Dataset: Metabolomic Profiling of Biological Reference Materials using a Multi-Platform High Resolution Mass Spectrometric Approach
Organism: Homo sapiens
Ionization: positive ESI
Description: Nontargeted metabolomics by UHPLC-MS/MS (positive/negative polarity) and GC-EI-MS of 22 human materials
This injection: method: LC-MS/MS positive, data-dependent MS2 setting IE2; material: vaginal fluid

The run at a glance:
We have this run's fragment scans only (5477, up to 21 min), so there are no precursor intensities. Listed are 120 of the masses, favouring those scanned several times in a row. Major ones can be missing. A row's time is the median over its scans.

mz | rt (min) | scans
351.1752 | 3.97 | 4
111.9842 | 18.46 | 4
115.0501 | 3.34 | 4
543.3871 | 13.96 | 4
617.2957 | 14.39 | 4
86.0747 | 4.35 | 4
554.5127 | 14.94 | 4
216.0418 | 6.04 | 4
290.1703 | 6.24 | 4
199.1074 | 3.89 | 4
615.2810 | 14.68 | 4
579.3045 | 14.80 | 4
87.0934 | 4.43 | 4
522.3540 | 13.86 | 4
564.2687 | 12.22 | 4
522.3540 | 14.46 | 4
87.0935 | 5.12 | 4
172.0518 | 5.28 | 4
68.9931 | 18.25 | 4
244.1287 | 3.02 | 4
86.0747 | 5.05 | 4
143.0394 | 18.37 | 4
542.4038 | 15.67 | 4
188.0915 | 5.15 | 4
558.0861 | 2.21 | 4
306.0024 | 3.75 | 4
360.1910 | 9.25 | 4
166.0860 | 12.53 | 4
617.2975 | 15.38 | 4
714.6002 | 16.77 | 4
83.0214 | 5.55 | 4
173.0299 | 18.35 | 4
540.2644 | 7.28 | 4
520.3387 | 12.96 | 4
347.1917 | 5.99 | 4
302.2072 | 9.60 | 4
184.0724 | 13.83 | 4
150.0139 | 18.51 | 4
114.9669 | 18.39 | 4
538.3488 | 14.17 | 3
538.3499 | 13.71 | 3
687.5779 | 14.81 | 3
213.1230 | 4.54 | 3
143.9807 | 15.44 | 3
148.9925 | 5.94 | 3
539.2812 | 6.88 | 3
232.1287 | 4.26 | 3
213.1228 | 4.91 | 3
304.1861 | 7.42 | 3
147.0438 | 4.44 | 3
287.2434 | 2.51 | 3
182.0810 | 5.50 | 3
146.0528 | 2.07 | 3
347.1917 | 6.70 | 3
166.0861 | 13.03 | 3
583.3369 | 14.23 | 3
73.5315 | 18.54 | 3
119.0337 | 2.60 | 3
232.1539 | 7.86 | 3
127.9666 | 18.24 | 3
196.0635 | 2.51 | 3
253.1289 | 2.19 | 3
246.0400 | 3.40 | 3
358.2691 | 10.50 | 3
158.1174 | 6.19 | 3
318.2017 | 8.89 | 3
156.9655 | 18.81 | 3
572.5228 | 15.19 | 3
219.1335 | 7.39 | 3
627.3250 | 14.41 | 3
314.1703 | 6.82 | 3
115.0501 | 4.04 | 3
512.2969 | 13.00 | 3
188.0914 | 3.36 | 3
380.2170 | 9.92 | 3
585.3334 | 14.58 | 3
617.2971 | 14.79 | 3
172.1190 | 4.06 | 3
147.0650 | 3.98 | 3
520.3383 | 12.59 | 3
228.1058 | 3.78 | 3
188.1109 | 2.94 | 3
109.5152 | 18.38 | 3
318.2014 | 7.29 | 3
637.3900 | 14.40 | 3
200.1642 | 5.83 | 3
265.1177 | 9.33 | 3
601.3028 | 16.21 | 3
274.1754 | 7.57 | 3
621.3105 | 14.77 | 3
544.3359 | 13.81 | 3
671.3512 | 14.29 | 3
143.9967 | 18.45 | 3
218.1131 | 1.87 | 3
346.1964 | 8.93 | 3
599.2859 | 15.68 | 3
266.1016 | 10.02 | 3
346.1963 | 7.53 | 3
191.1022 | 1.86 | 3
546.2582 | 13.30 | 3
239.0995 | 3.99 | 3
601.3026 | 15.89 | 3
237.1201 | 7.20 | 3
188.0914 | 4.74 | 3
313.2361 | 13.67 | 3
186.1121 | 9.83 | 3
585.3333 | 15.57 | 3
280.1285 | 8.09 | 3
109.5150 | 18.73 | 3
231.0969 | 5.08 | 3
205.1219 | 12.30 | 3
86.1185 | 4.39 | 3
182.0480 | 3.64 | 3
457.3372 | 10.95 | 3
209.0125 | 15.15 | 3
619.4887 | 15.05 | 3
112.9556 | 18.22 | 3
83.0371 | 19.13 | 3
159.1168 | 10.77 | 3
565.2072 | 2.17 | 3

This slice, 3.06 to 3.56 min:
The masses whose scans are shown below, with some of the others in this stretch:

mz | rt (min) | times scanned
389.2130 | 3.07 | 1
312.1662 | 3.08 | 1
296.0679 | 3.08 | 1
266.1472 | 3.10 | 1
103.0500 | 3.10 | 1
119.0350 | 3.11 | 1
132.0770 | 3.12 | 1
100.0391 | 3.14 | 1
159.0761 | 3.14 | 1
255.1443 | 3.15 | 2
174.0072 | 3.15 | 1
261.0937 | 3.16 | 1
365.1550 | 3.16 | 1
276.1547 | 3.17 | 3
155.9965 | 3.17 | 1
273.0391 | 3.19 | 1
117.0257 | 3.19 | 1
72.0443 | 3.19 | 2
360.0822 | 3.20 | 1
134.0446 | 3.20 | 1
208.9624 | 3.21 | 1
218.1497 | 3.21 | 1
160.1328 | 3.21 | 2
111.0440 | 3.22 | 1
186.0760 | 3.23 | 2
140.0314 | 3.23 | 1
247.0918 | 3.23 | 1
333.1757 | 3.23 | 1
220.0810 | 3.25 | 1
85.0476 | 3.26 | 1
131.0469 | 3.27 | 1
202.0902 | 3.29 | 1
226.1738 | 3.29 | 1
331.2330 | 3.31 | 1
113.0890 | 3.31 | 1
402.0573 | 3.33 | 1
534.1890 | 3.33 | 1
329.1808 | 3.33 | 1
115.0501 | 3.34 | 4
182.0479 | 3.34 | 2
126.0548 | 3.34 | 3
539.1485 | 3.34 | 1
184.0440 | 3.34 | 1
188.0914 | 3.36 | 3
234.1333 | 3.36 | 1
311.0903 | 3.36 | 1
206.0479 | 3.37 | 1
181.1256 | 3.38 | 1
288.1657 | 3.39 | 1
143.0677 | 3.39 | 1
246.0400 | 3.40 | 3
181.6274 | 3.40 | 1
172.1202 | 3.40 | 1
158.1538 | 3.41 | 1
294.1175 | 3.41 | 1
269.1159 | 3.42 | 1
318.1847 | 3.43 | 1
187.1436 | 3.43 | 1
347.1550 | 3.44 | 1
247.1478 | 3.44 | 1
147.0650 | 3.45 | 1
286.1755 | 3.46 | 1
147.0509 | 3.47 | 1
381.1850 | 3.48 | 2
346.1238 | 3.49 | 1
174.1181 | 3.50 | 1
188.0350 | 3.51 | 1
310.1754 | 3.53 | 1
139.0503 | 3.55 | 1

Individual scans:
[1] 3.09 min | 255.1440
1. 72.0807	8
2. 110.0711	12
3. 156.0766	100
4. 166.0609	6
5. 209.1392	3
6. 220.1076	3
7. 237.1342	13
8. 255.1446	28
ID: [M+H]+ of C11H18N4O3; a weak lead is valylhistidine, CC(C)C(N)C(=O)NC(Cc1cnc[nH]1)C(=O)O or something close to it. (p = 0.53).
Fragment ions: 255.1446 C11H19N4O3+ (precursor) | 237.1342 C11H17N4O2+ | 166.0609 C7H8N3O2+ | 156.0766 C6H10N3O2+ | 110.0711 C5H8N3+ | 72.0807 C4H10N+
Candidates for C11H18N4O3 [M+H]+, with the chance of each: valylhistidine, CC(C)C(N)C(=O)NC(Cc1cnc[nH]1)C(=O)O: 39% | not listed: 61%

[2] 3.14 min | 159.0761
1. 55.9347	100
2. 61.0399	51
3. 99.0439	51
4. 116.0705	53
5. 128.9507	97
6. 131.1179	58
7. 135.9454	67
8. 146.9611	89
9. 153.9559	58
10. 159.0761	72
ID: Likely inorganic or metal-containing ion. (p = 0.80)

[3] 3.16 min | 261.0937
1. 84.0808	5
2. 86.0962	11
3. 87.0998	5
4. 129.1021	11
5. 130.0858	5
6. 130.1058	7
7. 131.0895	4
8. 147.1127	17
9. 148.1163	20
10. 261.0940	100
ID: Low-mass fragments fit 130.0858 C6H12NO2+, 86.0962 C5H12N+. Possible markers: 86.0962 (leucine or isoleucine immonium).

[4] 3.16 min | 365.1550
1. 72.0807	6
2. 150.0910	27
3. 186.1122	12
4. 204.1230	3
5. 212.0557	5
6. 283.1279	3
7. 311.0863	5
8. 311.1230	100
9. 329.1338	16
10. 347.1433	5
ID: Ion C14H25N2O9+, likely [M+H]+ of C14H24N2O9; structure open. (p = 0.98).
Fragment ions: 347.1433 C14H23N2O8+ | 329.1338 C14H21N2O7+ | 311.1230 C14H19N2O6+ | 186.1122 C9H16NO3+ | 150.0910 C9H12NO+ | 72.0807 C4H10N+

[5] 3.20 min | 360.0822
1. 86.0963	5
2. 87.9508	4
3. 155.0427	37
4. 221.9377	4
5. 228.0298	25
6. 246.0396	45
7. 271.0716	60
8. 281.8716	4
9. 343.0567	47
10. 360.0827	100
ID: Precursor loses NH3 to 343.0567. Candidate ion formulas, none certain: C16H14N3O7+, score 0.77; C11H19N3NaO7S+, score 0.12. Assuming C16H14N3O7+: peaks explained: 343.0567 C16H11N2O7+, 271.0716 C14H11N2O4+, 246.0396 C12H8NO5+.

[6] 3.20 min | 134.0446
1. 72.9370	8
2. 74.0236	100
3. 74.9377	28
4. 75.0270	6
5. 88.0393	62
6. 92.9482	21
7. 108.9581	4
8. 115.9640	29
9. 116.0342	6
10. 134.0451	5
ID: Aspartic acid, NC(CC(=O)O)C(=O)O; C4H7NO4, [M+H]+. No standard was run. (p = 0.92). Likely class: Carboxylic acids and derivatives.
Fragment ions: 134.0451 C4H8NO4+ (precursor) | 116.0342 C4H6NO3+ | 88.0393 C3H6NO2+ | 74.0236 C2H4NO2+
Candidates for C4H7NO4 [M+H]+, with the chance of each: Aspartic acid, NC(CC(=O)O)C(=O)O: 92% | not listed: 8%

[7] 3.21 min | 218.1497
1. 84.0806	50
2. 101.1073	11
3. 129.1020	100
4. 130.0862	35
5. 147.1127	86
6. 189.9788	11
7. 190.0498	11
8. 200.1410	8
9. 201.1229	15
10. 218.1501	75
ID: Composition C9H20N3O3+; not identified further. (p = 1.00).
Fragment ions: 218.1501 C9H20N3O3+ (precursor) | 201.1229 C9H17N2O3+ | 147.1127 C6H15N2O2+ | 130.0862 C6H12NO2+ | 129.1020 C6H13N2O+ | 101.1073 C5H13N2+ | 84.0806 C5H10N+

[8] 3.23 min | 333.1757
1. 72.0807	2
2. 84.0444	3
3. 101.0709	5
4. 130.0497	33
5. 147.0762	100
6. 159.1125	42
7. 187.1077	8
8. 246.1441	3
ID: Ion C13H25N4O6+, likely [M+H]+ of C13H24N4O6; structure open. (p = 1.00). Likely class: Carboxylic acids and derivatives.
Fragment ions: 187.1077 C8H15N2O3+ | 159.1125 C7H15N2O2+ | 147.0762 C5H11N2O3+ | 130.0497 C5H8NO3+ | 101.0709 C4H9N2O+
Candidates for C13H24N4O6 [M+H]+, with the chance of each: Ser-Val-Gln, CC(C)C(NC(=O)C(N)CO)C(=O)NC(CCC(N)=O)C(=O)O: 43% | not listed: 57%

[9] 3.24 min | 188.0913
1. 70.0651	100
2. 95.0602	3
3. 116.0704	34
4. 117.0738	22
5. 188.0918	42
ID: Ion C8H14NO4+, likely [M+H]+ of C8H13NO4; structure open. (p = 0.94).
Fragment ions: 188.0918 C8H14NO4+ (precursor) | 116.0704 C5H10NO2+ | 70.0651 C4H8N+
Candidates for C8H13NO4 [M+H]+, with the chance of each: 2-[(2S)-pyrrolidine-2-carbonyl]oxypropanoic acid, CC(OC(=O)C1CCCN1)C(=O)O: 10% | not listed: 90%

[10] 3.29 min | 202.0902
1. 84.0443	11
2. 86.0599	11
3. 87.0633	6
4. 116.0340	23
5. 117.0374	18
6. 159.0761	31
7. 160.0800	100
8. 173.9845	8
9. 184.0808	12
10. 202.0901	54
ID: Composition C8H13N2O4+; not identified further. What was isolated is the M+1 isotope of that ion.

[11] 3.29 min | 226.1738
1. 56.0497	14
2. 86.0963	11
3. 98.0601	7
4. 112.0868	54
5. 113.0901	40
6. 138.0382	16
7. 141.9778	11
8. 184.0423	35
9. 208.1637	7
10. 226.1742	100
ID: Composition C11H21N4O+; not identified further. What was isolated is the M+1 isotope of that ion.

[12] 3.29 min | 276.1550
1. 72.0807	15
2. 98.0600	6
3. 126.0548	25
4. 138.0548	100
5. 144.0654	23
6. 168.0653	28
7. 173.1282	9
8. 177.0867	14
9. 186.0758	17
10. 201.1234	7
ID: Ion C11H22N3O5+, likely [M+H]+ of C11H21N3O5; structure open. (p = 0.94).
Fragment ions: 201.1234 C9H17N2O3+ | 186.0758 C8H12NO4+ | 177.0867 C6H13N2O4+ | 173.1282 C8H17N2O2+ | 168.0653 C8H10NO3+ | 144.0654 C6H10NO3+ | 138.0548 C7H8NO2+ | 126.0548 C6H8NO2+ | 98.0600 C5H8NO+ | 72.0807 C4H10N+

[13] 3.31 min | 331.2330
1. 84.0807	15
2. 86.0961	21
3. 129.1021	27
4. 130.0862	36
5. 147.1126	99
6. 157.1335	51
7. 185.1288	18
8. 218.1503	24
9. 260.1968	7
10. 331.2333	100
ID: [M+H]+ of C15H30N4O4; a weak lead is alanylisoleucyllysine, CCC(C)C(NC(=O)C(C)N)C(=O)NC(CCCCN)C(=O)O or something close to it. (p = 0.51). Likely class: Polypeptides.
Fragment ions: 331.2333 C15H31N4O4+ (precursor) | 260.1968 C12H26N3O3+ | 218.1503 C9H20N3O3+ | 185.1288 C9H17N2O2+ | 157.1335 C8H17N2O+ | 147.1126 C6H15N2O2+ | 130.0862 C6H12NO2+ | 129.1021 C6H13N2O+ | 86.0961 C5H12N+ | 84.0807 C5H10N+
Candidates for C15H30N4O4 [M+H]+, with the chance of each: alanylisoleucyllysine, CCC(C)C(NC(=O)C(C)N)C(=O)NC(CCCCN)C(=O)O: 8% | alanylleucyllysine, CC(C)CC(NC(=O)C(C)N)C(=O)NC(CCCCN)C(=O)O: 6% | not listed: 86%

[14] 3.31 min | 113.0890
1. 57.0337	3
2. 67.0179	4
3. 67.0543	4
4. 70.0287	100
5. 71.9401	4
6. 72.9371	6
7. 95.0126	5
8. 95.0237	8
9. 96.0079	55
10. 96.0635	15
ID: Precursor loses NH3 to 96.0635.

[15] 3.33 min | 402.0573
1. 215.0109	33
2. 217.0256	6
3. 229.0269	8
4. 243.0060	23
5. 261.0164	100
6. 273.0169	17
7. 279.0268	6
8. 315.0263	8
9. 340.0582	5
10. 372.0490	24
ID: Probably not a sample metabolite as such: iron adduct ion, FeC13H23O9Na+. (p = 0.70)

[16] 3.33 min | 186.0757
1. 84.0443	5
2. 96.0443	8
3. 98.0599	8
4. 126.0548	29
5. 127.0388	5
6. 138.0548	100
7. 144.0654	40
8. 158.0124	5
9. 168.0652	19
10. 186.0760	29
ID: Composition C8H12NO4+; not identified further. (p = 1.00).
Fragment ions: 186.0760 C8H12NO4+ (precursor) | 168.0652 C8H10NO3+ | 144.0654 C6H10NO3+ | 138.0548 C7H8NO2+ | 127.0388 C6H7O3+ | 126.0548 C6H8NO2+ | 98.0599 C5H8NO+ | 96.0443 C5H6NO+ | 84.0443 C4H6NO+

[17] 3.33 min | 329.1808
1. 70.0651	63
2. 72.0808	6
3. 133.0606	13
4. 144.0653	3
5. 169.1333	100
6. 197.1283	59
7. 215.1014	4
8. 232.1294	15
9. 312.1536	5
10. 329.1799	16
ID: [M+H]+ of C14H24N4O5; a weak lead is Pro-Val-Asn, CC(C)C(NC(=O)C1CCCN1)C(=O)NC(CC(N)=O)C(=O)O or something close to it. (p = 0.57).
Fragment ions: 329.1799 C14H25N4O5+ (precursor) | 232.1294 C9H18N3O4+ | 215.1014 C9H15N2O4+ | 197.1283 C10H17N2O2+ | 169.1333 C9H17N2O+ | 133.0606 C4H9N2O3+ | 72.0808 C4H10N+ | 70.0651 C4H8N+

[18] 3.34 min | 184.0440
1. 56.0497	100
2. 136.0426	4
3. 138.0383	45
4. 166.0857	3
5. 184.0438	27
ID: Precursor loses CH2O2 to 138.0383. Low-mass fragments fit 56.0497 C3H6N+.

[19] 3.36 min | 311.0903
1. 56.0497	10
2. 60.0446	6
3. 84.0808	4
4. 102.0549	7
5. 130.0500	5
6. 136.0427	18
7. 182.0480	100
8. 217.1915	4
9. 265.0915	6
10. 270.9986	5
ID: Ion C10H19N2O7S+, likely [M+H]+ of C10H18N2O7S; structure open. (p = 0.98).
Fragment ions: 182.0480 C5H12NO4S+ | 136.0427 C4H10NO2S+ | 130.0500 C5H8NO3+ | 102.0549 C4H8NO2+ | 84.0808 C5H10N+ | 60.0446 C2H6NO+ | 56.0497 C3H6N+
Candidates for C10H18N2O7S [M+H]+, with the chance of each: CS(=O)(=O)CCC(NC(=O)CCC(N)C(=O)O)C(=O)O (in silico): 6% | CC(=O)NC(CO)C(=O)NC(CCS(C)(=O)=O)C(=O)O (in silico): 5% | not listed: 89%

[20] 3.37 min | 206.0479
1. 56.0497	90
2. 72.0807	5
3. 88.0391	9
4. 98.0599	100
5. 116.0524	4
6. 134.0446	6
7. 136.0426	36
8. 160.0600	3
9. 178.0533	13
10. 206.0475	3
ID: Composition C7H12NO4S+; not identified further. (p = 1.00).
Fragment ions: 206.0475 C7H12NO4S+ (precursor) | 178.0533 C6H12NO3S+ | 136.0426 C4H10NO2S+ | 134.0446 C4H8NO4+ | 98.0599 C5H8NO+ | 88.0391 C3H6NO2+ | 72.0807 C4H10N+ | 56.0497 C3H6N+

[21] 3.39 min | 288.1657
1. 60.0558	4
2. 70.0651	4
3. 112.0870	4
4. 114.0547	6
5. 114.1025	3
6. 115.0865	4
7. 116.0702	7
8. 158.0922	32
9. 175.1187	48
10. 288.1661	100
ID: Ion C11H22N5O4+, likely [M+H]+ of C11H21N5O4; structure open. (p = 0.97).
Fragment ions: 288.1661 C11H22N5O4+ (precursor) | 175.1187 C6H15N4O2+ | 158.0922 C6H12N3O2+ | 116.0702 C5H10NO2+ | 115.0865 C5H11N2O+ | 114.1025 C5H12N3+ | 114.0547 C5H8NO2+ | 112.0870 C5H10N3+ | 70.0651 C4H8N+

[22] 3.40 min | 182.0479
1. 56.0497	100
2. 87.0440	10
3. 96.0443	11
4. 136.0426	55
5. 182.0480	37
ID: Composition C5H12NO4S+; not identified further. (p = 1.00).
Fragment ions: 182.0480 C5H12NO4S+ (precursor) | 136.0426 C4H10NO2S+ | 96.0443 C5H6NO+ | 87.0440 C4H7O2+ | 56.0497 C3H6N+

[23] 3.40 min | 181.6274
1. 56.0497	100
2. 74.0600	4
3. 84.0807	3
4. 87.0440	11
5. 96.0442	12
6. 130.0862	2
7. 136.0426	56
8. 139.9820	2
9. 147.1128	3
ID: Unassigned.

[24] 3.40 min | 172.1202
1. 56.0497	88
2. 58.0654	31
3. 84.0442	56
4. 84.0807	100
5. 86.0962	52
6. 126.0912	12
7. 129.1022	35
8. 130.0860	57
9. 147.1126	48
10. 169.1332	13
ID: Low-mass fragments fit 130.0860 C6H12NO2+, 129.1022 C6H13N2O+, 126.0912 C7H12NO+.

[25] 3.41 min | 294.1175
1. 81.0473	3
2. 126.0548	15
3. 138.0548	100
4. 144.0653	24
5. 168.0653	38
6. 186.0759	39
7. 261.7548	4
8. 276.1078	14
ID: Level 2: N-Acetylmuramic Acid | C11H19NO8 | [M+H]+ | CC(O)=NC1C(O)OC(CO)C(O)C1OC(C)C(=O)O Regioisomers cannot be ruled out by MS2.
Fragment ions: 276.1078 C11H18NO7+ | 186.0759 C8H12NO4+ | 168.0653 C8H10NO3+ | 144.0653 C6H10NO3+ | 138.0548 C7H8NO2+ | 126.0548 C6H8NO2+

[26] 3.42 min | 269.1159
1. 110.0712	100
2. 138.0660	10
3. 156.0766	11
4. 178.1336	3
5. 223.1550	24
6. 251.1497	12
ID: Low-mass fragments fit 138.0660 C6H8N3O+, 110.0712 C5H8N3+. Possible markers: 110.0712 (histidine immonium).

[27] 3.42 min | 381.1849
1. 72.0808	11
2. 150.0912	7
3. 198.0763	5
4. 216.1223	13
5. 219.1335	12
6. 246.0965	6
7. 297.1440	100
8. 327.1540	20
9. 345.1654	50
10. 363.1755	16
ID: Ion C15H29N2O9+, likely [M+H]+ of C15H28N2O9; structure open. (p = 0.94).
Fragment ions: 363.1755 C15H27N2O8+ | 345.1654 C15H25N2O7+ | 327.1540 C15H23N2O6+ | 297.1440 C14H21N2O5+ | 246.0965 C10H16NO6+ | 219.1335 C9H19N2O4+ | 216.1223 C10H18NO4+ | 198.0763 C9H12NO4+ | 150.0912 C9H12NO+ | 72.0808 C4H10N+

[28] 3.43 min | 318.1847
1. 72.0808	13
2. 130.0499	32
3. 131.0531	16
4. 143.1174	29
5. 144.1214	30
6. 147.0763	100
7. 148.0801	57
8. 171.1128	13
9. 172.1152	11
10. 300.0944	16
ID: Ion C13H25N4O5+, likely [M+H]+ of C13H24N4O5; structure open. What was isolated is the M+1 isotope of that ion. (p = 0.90)

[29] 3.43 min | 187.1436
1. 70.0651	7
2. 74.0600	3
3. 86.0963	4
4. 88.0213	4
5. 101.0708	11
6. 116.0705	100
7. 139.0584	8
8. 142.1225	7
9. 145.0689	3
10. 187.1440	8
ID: Ion C9H19N2O2+, likely [M+H]+ of C9H18N2O2; structure open. (p = 0.97).
Fragment ions: 187.1440 C9H19N2O2+ (precursor) | 142.1225 C8H16NO+ | 116.0705 C5H10NO2+ | 101.0708 C4H9N2O+ | 86.0963 C5H12N+ | 70.0651 C4H8N+

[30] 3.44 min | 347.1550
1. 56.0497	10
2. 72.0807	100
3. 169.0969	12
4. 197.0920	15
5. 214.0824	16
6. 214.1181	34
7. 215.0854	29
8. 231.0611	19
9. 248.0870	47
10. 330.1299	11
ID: [M+H]+ of C13H22N4O7; a weak lead is Val-Asn-Asp, CC(C)C(N)C(=O)NC(CC(N)=O)C(=O)NC(CC(=O)O)C(=O)O or something close to it. (p = 0.65).
Fragment ions: 330.1299 C13H20N3O7+ | 248.0870 C8H14N3O6+ | 231.0611 C8H11N2O6+ | 214.1181 C9H16N3O3+ | 214.0824 C8H12N3O4+ | 197.0920 C9H13N2O3+ | 169.0969 C8H13N2O2+ | 72.0807 C4H10N+ | 56.0497 C3H6N+

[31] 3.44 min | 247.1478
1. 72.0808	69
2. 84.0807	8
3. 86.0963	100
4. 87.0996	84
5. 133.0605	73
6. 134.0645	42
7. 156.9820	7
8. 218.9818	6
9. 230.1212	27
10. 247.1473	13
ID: Ion C10H20N3O4+, likely [M+H]+ of C10H19N3O4; structure open. What was isolated is the M+1 isotope of that ion. (p = 0.76)

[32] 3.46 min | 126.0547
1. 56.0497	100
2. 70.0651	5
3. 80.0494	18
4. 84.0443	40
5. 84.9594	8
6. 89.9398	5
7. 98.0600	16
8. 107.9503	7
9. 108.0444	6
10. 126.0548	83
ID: Composition C6H8NO2+; not identified further. (p = 0.95).
Fragment ions: 126.0548 C6H8NO2+ (precursor) | 108.0444 C6H6NO+ | 98.0600 C5H8NO+ | 84.0443 C4H6NO+ | 80.0494 C5H6N+ | 70.0651 C4H8N+ | 56.0497 C3H6N+

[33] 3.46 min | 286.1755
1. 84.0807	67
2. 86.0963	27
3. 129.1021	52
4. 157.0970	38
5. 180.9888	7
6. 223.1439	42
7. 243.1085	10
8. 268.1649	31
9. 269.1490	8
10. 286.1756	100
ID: Composition C13H24N3O4+; not identified further. (p = 0.94). Likely class: Carboxylic acids and derivatives.
Fragment ions: 286.1756 C13H24N3O4+ (precursor) | 269.1490 C13H21N2O4+ | 268.1649 C13H22N3O3+ | 223.1439 C12H19N2O2+ | 157.0970 C7H13N2O2+ | 129.1021 C6H13N2O+ | 86.0963 C5H12N+ | 84.0807 C5H10N+

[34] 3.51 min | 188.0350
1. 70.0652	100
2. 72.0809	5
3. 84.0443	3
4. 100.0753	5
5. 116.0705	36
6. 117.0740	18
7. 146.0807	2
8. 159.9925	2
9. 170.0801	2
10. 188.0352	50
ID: Ion C5H11NNaO3S+, likely [M+Na]+ of C5H11NO3S; structure open. This ion alone may not settle the call. (p = 0.76).
Fragment ions: 188.0352 C5H11NNaO3S+ (precursor) | 116.0705 C5H10NO2+ | 100.0753 C5H10NO+ | 72.0809 C4H10N+ | 70.0652 C4H8N+

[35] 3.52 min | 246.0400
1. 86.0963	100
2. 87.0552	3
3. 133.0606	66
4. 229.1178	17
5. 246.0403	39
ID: Tentatively N-acetyl-methionine sulfone, CC(=O)NC(CCS(C)(=O)=O)C(=O)O (C7H13NO5S, [M+Na]+). (p = 0.63). Likely class: Carboxylic acids and derivatives. This ion alone may not settle the call.
Fragment ions: 246.0403 C7H13NNaO5S+ (precursor) | 86.0963 C5H12N+

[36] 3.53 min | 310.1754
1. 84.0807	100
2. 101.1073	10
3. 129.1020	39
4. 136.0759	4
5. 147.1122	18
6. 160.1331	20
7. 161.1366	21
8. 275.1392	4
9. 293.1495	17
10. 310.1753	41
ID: [M+H]+ of C15H23N3O4; a weak lead is H-Lys-Tyr-OH, NCCCCC(N)C(=O)NC(Cc1ccc(O)cc1)C(=O)O or something close to it. (p = 0.55).
Fragment ions: 310.1753 C15H24N3O4+ (precursor) | 293.1495 C15H21N2O4+ | 160.1331 C8H18NO2+ | 147.1122 C6H15N2O2+ | 129.1020 C6H13N2O+ | 101.1073 C5H13N2+ | 84.0807 C5H10N+

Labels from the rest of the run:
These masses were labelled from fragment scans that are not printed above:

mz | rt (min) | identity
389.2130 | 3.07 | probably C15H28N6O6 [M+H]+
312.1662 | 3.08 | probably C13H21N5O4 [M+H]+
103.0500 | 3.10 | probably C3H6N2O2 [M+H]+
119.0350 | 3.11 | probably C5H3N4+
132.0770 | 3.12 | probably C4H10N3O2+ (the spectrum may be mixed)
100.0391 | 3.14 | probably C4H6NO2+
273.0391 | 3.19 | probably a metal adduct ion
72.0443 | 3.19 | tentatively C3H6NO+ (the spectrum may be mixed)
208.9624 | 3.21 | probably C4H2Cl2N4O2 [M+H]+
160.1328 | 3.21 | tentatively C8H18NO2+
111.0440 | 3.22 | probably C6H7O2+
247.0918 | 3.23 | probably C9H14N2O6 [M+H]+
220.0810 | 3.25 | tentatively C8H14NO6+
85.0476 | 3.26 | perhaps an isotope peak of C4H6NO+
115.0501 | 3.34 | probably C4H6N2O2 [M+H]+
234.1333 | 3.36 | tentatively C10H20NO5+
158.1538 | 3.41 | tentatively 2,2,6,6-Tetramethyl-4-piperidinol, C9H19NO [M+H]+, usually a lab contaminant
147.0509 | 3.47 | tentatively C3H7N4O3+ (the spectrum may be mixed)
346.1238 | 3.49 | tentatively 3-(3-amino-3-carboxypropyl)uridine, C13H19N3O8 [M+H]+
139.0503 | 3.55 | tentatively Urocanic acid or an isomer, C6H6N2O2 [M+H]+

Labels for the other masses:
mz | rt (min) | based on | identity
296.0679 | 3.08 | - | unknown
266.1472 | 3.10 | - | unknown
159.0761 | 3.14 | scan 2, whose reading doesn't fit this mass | unknown
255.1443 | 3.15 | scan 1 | tentatively valylhistidine or an isomer, C11H18N4O3 [M+H]+
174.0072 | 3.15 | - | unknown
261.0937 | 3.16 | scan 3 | unknown
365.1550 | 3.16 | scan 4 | probably C14H24N2O9 [M+H]+
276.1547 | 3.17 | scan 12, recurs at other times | probably C11H21N3O5 [M+H]+ (perhaps background, or a peak's tail)
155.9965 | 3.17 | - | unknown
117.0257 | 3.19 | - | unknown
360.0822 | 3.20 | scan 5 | unknown
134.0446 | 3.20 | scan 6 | Aspartic acid, C4H7NO4 [M+H]+
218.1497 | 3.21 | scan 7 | C9H20N3O3+
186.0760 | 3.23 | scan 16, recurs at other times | C8H12NO4+ (perhaps background, or a peak's tail)
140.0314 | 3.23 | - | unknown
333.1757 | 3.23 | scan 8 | probably C13H24N4O6 [M+H]+
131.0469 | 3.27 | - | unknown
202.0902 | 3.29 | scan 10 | perhaps an isotope peak of C8H13N2O4+
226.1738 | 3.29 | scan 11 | perhaps an isotope peak of C11H21N4O+
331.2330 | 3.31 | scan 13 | tentatively alanylisoleucyllysine or an isomer, C15H30N4O4 [M+H]+
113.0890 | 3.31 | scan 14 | unknown
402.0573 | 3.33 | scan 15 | probably an iron adduct ion
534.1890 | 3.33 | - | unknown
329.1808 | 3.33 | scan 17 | tentatively Pro-Val-Asn or an isomer, C14H24N4O5 [M+H]+
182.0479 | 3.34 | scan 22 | C5H12NO4S+
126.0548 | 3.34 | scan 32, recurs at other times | C6H8NO2+ (perhaps background, or a peak's tail)
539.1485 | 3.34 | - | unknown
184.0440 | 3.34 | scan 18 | unknown
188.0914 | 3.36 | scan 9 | probably C8H13NO4 [M+H]+
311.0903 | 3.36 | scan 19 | probably C10H18N2O7S [M+H]+
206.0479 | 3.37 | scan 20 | C7H12NO4S+
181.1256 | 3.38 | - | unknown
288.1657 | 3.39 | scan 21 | probably C11H21N5O4 [M+H]+
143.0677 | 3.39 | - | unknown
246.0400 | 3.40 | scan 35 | tentatively N-acetyl-methionine sulfone, C7H13NO5S [M+Na]+
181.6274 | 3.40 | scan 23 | unknown
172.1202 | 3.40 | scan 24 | unknown
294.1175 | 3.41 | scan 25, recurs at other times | putatively N-Acetylmuramic Acid, C11H19NO8 [M+H]+ (perhaps background, or a peak's tail)
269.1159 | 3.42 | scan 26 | unknown
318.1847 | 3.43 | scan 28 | perhaps an isotope peak of C13H25N4O5+
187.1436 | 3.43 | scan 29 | probably C9H18N2O2 [M+H]+
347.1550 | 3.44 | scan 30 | tentatively Val-Asn-Asp or an isomer, C13H22N4O7 [M+H]+
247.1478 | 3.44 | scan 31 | perhaps an isotope peak of C10H20N3O4+
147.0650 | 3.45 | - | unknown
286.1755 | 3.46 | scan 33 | C13H24N3O4+
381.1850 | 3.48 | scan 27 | probably C15H28N2O9 [M+H]+
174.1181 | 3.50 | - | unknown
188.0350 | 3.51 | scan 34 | probably C5H11NO3S [M+Na]+
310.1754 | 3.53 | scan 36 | tentatively H-Lys-Tyr-OH or an isomer, C15H23N3O4 [M+H]+